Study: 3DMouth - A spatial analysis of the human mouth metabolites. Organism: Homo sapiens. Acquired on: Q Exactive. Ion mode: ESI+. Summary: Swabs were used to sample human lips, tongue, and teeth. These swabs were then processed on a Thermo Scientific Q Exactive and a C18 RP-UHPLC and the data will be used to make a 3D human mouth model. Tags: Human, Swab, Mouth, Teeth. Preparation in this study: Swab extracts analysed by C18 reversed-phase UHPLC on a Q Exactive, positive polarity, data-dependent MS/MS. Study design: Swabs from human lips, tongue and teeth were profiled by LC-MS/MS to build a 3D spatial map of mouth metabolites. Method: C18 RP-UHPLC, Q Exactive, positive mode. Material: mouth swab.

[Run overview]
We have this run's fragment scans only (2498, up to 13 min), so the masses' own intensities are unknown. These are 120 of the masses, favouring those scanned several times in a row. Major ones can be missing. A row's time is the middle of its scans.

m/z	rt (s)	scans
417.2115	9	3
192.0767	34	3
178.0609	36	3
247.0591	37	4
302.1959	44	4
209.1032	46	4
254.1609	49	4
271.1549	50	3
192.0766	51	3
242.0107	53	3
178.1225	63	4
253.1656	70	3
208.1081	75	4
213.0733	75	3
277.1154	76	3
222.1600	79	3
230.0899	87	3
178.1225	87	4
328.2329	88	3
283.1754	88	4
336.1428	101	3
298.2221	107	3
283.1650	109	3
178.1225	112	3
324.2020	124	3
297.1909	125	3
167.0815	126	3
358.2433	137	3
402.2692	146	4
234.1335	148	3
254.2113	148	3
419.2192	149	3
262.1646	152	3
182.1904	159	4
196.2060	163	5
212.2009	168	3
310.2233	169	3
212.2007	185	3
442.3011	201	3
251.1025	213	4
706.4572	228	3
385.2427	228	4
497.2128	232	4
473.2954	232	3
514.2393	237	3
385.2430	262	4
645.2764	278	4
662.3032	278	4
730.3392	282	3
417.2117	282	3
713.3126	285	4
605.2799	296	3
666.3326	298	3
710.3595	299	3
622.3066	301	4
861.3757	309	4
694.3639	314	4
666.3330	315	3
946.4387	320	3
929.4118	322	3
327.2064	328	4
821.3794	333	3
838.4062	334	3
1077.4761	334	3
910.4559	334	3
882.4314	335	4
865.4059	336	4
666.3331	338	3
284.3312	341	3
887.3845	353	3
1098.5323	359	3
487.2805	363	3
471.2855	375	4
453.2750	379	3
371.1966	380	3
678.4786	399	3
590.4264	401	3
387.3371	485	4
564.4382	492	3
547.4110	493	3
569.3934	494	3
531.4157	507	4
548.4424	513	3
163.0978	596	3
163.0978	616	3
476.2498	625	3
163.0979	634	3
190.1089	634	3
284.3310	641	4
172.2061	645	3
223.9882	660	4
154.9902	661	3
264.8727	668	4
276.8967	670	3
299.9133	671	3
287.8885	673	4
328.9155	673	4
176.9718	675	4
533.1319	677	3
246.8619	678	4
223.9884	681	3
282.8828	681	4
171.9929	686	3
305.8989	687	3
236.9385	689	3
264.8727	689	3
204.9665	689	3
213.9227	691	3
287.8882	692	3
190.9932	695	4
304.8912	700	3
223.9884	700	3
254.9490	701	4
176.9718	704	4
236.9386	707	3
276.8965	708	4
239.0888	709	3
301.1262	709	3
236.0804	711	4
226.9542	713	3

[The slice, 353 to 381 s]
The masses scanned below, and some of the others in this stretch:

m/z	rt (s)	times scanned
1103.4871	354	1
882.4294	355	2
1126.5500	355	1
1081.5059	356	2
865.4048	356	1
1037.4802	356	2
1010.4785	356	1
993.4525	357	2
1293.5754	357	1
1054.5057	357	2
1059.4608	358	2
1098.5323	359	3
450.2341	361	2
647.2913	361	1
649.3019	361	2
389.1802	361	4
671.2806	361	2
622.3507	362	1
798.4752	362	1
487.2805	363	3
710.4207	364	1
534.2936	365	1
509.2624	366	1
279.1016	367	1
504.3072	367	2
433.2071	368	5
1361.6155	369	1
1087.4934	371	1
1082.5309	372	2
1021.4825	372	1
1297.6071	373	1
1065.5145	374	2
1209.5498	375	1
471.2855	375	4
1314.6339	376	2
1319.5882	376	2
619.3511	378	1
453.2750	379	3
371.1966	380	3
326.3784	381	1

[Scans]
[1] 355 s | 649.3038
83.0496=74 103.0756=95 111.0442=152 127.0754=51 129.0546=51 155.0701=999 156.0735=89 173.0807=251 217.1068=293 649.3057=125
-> Ion formula probably C30H49O15+.
Peak formulas, by exact mass:
83.0496 C5H7O+
103.0756 C5H11O2+
111.0442 C6H7O2+
127.0754 C7H11O2+
129.0546 C6H9O3+
217.1068 C10H17O5+
649.3057 C30H49O15+ (precursor)
Ranked candidates for C30H48O15 [M+H]+:
O=C1CCCCC(=O)OCCOCCOC(=O)CCCCC(=O)OCCOCCOC(=O)CCCCC(=O)OCCOCCO1 (in silico), p=0.22
not listed, p=0.78

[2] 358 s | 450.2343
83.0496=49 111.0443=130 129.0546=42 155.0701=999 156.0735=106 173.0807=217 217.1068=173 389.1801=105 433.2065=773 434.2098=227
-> Likely 1,4,7,14,17,20-hexaoxacyclohexacosane-8,13,21,26-tetrone, O=C1CCCCC(=O)OCCOCCOC(=O)CCCCC(=O)OCCOCCO1 (C20H32O10, [M+NH4]+). Class: Carboxylic acids and derivatives.
Peak formulas, by exact mass:
83.0496 C5H7O+
111.0443 C6H7O2+
129.0546 C6H9O3+
217.1068 C10H17O5+
389.1801 C18H29O9+
433.2065 C20H33O10+
Ranked candidates for C20H32O10 [M+NH4]+:
1,4,7,14,17,20-hexaoxacyclohexacosane-8,13,21,26-tetrone, O=C1CCCCC(=O)OCCOCCOC(=O)CCCCC(=O)OCCOCCO1, p=0.74
not listed, p=0.26

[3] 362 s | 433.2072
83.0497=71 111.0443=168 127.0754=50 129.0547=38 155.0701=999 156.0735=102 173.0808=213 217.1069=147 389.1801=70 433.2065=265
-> [M+H]+ of C20H32O10; best candidate, uncertain: 1,4,7,14,17,20-hexaoxacyclohexacosane-8,13,21,26-tetrone, O=C1CCCCC(=O)OCCOCCOC(=O)CCCCC(=O)OCCOCCO1. Class: Carboxylic acids and derivatives.
Peak formulas, by exact mass:
83.0497 C5H7O+
111.0443 C6H7O2+
127.0754 C7H11O2+
217.1069 C10H17O5+
389.1801 C18H29O9+
433.2065 C20H33O10+ (precursor)
Ranked candidates for C20H32O10 [M+H]+:
1,4,7,14,17,20-hexaoxacyclohexacosane-8,13,21,26-tetrone, O=C1CCCCC(=O)OCCOCCOC(=O)CCCCC(=O)OCCOCCO1, p=0.67
not listed, p=0.33

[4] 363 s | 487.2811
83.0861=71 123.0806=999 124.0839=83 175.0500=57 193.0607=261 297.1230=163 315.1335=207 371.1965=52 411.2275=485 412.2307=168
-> Ion formula probably C25H44O7P+. This ion alone may not settle the call.
Peak formulas, by exact mass:
83.0861 C6H11+
123.0806 C8H11O+
193.0607 C7H14O4P+
297.1230 C15H22O4P+
315.1335 C15H24O5P+
371.1965 C19H32O5P+
411.2275 C22H36O5P+

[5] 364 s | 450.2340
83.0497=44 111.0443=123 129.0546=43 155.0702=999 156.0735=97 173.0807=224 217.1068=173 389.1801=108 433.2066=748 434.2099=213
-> Likely 1,4,7,14,17,20-hexaoxacyclohexacosane-8,13,21,26-tetrone, O=C1CCCCC(=O)OCCOCCOC(=O)CCCCC(=O)OCCOCCO1 (C20H32O10, [M+NH4]+).
Peak formulas, by exact mass:
83.0497 C5H7O+
111.0443 C6H7O2+
129.0546 C6H9O3+
217.1068 C10H17O5+
389.1801 C18H29O9+
433.2066 C20H33O10+
Ranked candidates for C20H32O10 [M+NH4]+:
1,4,7,14,17,20-hexaoxacyclohexacosane-8,13,21,26-tetrone, O=C1CCCCC(=O)OCCOCCOC(=O)CCCCC(=O)OCCOCCO1, p=0.74
not listed, p=0.26

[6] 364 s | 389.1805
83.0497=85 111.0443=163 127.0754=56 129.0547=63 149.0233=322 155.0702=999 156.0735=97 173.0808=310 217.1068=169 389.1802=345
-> [M+H]+ of C18H28O9; best candidate, uncertain: 1,4,7,14,17-pentaoxacyclotricosane-8,13,18,23-tetrone, O=C1CCCCC(=O)OCCOC(=O)CCCCC(=O)OCCOCCO1.
Peak formulas, by exact mass:
83.0497 C5H7O+
111.0443 C6H7O2+
127.0754 C7H11O2+
129.0547 C6H9O3+
149.0233 C8H5O3+
217.1068 C10H17O5+
389.1802 C18H29O9+ (precursor)
Ranked candidates for C18H28O9 [M+H]+:
1,4,7,14,17-pentaoxacyclotricosane-8,13,18,23-tetrone, O=C1CCCCC(=O)OCCOC(=O)CCCCC(=O)OCCOCCO1, p=0.65
not listed, p=0.35

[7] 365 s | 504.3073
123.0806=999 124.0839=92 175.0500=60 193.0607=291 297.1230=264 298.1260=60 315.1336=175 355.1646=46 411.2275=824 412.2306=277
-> C27H42N3O6+; most likely C27H38N2O6 as [M+NH4]+. No structure assigned.
Peak formulas, by exact mass:
123.0806 C8H11O+
175.0500 C9H7N2O2+
193.0607 C9H9N2O3+
315.1336 C17H19N2O4+
411.2275 C24H31N2O4+

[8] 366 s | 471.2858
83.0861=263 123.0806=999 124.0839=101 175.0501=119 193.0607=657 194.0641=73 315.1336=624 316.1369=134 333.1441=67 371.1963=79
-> Ion formula probably C27H39N2O5+.
Peak formulas, by exact mass:
83.0861 C6H11+
123.0806 C8H11O+
175.0501 C9H7N2O2+
193.0607 C9H9N2O3+
315.1336 C17H19N2O4+
333.1441 C17H21N2O5+
371.1963 C21H27N2O4+

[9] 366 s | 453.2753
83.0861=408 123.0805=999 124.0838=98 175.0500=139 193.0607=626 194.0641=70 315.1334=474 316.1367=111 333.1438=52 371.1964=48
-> Ion formula probably C27H37N2O4+.
Peak formulas, by exact mass:
83.0861 C6H11+
123.0805 C8H11O+
175.0500 C9H7N2O2+
193.0607 C9H9N2O3+
315.1334 C17H19N2O4+
371.1964 C21H27N2O4+

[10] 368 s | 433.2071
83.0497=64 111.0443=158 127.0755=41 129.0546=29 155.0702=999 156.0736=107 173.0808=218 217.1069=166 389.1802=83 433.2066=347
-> [M+H]+ of C20H32O10; best candidate, uncertain: 1,4,7,14,17,20-hexaoxacyclohexacosane-8,13,21,26-tetrone, O=C1CCCCC(=O)OCCOCCOC(=O)CCCCC(=O)OCCOCCO1. Class: Carboxylic acids and derivatives.
Peak formulas, by exact mass:
83.0497 C5H7O+
111.0443 C6H7O2+
127.0755 C7H11O2+
217.1069 C10H17O5+
389.1802 C18H29O9+
433.2066 C20H33O10+ (precursor)
Ranked candidates for C20H32O10 [M+H]+:
1,4,7,14,17,20-hexaoxacyclohexacosane-8,13,21,26-tetrone, O=C1CCCCC(=O)OCCOCCOC(=O)CCCCC(=O)OCCOCCO1, p=0.67
not listed, p=0.33

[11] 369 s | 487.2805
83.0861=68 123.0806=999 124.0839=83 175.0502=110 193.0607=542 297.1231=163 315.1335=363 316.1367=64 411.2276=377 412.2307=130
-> Elutes with scan 7, and the two masses fit one molecule, C27H38N2O6, as [M+NH4]+ there and [M+H]+ here. Without that clue: Ion formula probably C25H44O7P+. This ion alone may not settle the call.
Peak formulas, by exact mass:
83.0861 C6H11+
123.0806 C8H11O+
193.0607 C7H14O4P+
297.1231 C15H22O4P+
315.1335 C15H24O5P+
411.2276 C22H36O5P+

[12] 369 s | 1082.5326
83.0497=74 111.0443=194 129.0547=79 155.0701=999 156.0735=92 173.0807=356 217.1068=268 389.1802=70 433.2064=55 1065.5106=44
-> Ion formula probably C50H84NO24+. This ion alone may not settle the call.
Peak formulas, by exact mass:
83.0497 C5H7O+
111.0443 C6H7O2+
129.0547 C6H9O3+
217.1068 C10H17O5+
1065.5106 C50H81O24+

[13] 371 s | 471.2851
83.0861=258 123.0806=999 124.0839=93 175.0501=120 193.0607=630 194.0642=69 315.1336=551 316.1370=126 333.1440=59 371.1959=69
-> Ion formula probably C27H39N2O5+.
Peak formulas, by exact mass:
83.0861 C6H11+
123.0806 C8H11O+
175.0501 C9H7N2O2+
193.0607 C9H9N2O3+
315.1336 C17H19N2O4+
333.1440 C17H21N2O5+
371.1959 C21H27N2O4+

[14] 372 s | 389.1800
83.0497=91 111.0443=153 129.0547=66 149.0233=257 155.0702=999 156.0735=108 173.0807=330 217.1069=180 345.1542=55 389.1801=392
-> [M+H]+ of C18H28O9; best candidate, uncertain: 1,4,7,14,17-pentaoxacyclotricosane-8,13,18,23-tetrone, O=C1CCCCC(=O)OCCOC(=O)CCCCC(=O)OCCOCCO1.
Peak formulas, by exact mass:
83.0497 C5H7O+
111.0443 C6H7O2+
129.0547 C6H9O3+
149.0233 C8H5O3+
217.1069 C10H17O5+
345.1542 C16H25O8+
389.1801 C18H29O9+ (precursor)
Ranked candidates for C18H28O9 [M+H]+:
1,4,7,14,17-pentaoxacyclotricosane-8,13,18,23-tetrone, O=C1CCCCC(=O)OCCOC(=O)CCCCC(=O)OCCOCCO1, p=0.65
not listed, p=0.35

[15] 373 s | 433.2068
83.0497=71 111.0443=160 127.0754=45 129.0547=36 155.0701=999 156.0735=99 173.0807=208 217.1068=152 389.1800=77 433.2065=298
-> [M+H]+ of C20H32O10; best candidate, uncertain: 1,4,7,14,17,20-hexaoxacyclohexacosane-8,13,21,26-tetrone, O=C1CCCCC(=O)OCCOCCOC(=O)CCCCC(=O)OCCOCCO1. Class: Carboxylic acids and derivatives.
Peak formulas, by exact mass:
83.0497 C5H7O+
111.0443 C6H7O2+
127.0754 C7H11O2+
217.1068 C10H17O5+
389.1800 C18H29O9+
433.2065 C20H33O10+ (precursor)
Ranked candidates for C20H32O10 [M+H]+:
1,4,7,14,17,20-hexaoxacyclohexacosane-8,13,21,26-tetrone, O=C1CCCCC(=O)OCCOCCOC(=O)CCCCC(=O)OCCOCCO1, p=0.67
not listed, p=0.33

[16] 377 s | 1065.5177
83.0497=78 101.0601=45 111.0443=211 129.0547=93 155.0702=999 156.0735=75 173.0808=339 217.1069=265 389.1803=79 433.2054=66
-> Ion formula probably C50H81O24+. This scan alone may not settle the call.
Peak formulas, by exact mass:
83.0497 C5H7O+
101.0601 C5H9O2+
111.0443 C6H7O2+
129.0547 C6H9O3+
217.1069 C10H17O5+

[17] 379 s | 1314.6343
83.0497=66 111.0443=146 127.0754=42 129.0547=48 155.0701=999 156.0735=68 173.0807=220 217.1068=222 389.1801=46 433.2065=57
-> C60H100NO30+; most likely C30H48O15 as [2M+NH4]+. No structure assigned. Class: Carboxylic acids and derivatives. This ion alone may not settle the call.
Peak formulas, by exact mass:
83.0497 C5H7O+
111.0443 C6H7O2+
127.0754 C7H11O2+
129.0547 C6H9O3+
217.1068 C10H17O5+

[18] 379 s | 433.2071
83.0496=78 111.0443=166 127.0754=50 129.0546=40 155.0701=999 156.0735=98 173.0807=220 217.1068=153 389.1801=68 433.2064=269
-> [M+H]+ of C20H32O10; best candidate, uncertain: 1,4,7,14,17,20-hexaoxacyclohexacosane-8,13,21,26-tetrone, O=C1CCCCC(=O)OCCOCCOC(=O)CCCCC(=O)OCCOCCO1.
Peak formulas, by exact mass:
83.0496 C5H7O+
111.0443 C6H7O2+
127.0754 C7H11O2+
217.1068 C10H17O5+
389.1801 C18H29O9+
433.2064 C20H33O10+ (precursor)
Ranked candidates for C20H32O10 [M+H]+:
1,4,7,14,17,20-hexaoxacyclohexacosane-8,13,21,26-tetrone, O=C1CCCCC(=O)OCCOCCOC(=O)CCCCC(=O)OCCOCCO1, p=0.67
not listed, p=0.33

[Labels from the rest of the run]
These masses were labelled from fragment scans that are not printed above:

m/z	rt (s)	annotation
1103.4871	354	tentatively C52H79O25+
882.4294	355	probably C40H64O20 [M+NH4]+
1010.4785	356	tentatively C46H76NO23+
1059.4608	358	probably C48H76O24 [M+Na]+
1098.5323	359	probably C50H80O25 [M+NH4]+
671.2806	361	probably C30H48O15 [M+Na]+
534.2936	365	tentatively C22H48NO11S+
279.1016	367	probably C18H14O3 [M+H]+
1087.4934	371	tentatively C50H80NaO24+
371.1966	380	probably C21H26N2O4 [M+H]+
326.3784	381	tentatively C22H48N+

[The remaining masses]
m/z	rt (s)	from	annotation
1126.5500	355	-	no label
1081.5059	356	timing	probably [M+H]+ of the molecule that gives 1098.5323 (C50H80O25)
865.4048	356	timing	probably [M+H]+ of the molecule that gives 882.4294 (C40H64O20)
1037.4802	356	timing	probably [M+H]+ of the molecule that gives 1059.4608 (C48H76O24)
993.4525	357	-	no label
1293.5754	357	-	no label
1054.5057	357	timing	probably [M+NH4]+ of the molecule that gives 1059.4608 (C48H76O24)
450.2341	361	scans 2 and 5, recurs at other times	likely 1,4,7,14,17,20-hexaoxacyclohexacosane-8,13,21,26-tetrone, C20H32O10 [M+NH4]+, usually a lab contaminant (perhaps background, or a peak's tail)
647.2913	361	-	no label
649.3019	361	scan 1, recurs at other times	tentatively C30H49O15+ (perhaps background, or a peak's tail)
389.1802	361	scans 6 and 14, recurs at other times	tentatively 1,4,7,14,17-pentaoxacyclotricosane-8,13,18,23-tetrone, C18H28O9 [M+H]+, usually a lab contaminant (perhaps background, or a peak's tail)
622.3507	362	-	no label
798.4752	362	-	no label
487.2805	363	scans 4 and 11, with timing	tentatively C25H44O7P+, though it may just be [M+H]+ of the molecule that gives 504.3072 (C27H38N2O6)
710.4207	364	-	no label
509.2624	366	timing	probably [M+Na]+ of the molecule that gives 504.3072 (C27H38N2O6)
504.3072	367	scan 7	probably C27H38N2O6 [M+NH4]+
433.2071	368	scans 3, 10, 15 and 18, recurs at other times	tentatively 1,4,7,14,17,20-hexaoxacyclohexacosane-8,13,21,26-tetrone, C20H32O10 [M+H]+, usually a lab contaminant (perhaps background, or a peak's tail)
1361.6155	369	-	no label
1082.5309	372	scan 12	tentatively C50H84NO24+
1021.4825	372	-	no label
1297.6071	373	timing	probably [2M+H]+ of the molecule that gives 1314.6339 (C30H48O15)
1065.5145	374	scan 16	tentatively C50H81O24+
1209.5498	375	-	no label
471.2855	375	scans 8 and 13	tentatively C27H39N2O5+
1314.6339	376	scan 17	probably C30H48O15 [2M+NH4]+
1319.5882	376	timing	probably [2M+Na]+ of the molecule that gives 1314.6339 (C30H48O15)
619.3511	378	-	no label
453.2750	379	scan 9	tentatively C27H37N2O4+

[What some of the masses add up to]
- At 355 s, 2 masses probably come from one molecule, C40H64O20: 882.4294 [M+NH4]+ and 865.4048 [M+H]+.
- At 358 s, 3 masses probably come from one molecule, C48H76O24: 1059.4608 [M+Na]+, 1037.4802 [M+H]+ and 1054.5057 [M+NH4]+.
- At 359 s, 2 masses probably come from one molecule, C50H80O25: 1098.5323 [M+NH4]+ and 1081.5059 [M+H]+.
- At 367 s, 2 masses probably come from one molecule, C27H38N2O6: 504.3072 [M+NH4]+ and 509.2624 [M+Na]+.
- At 376 s, 3 masses probably come from one molecule, C30H48O15: 1314.6339 [2M+NH4]+, 1297.6071 [2M+H]+ and 1319.5882 [2M+Na]+.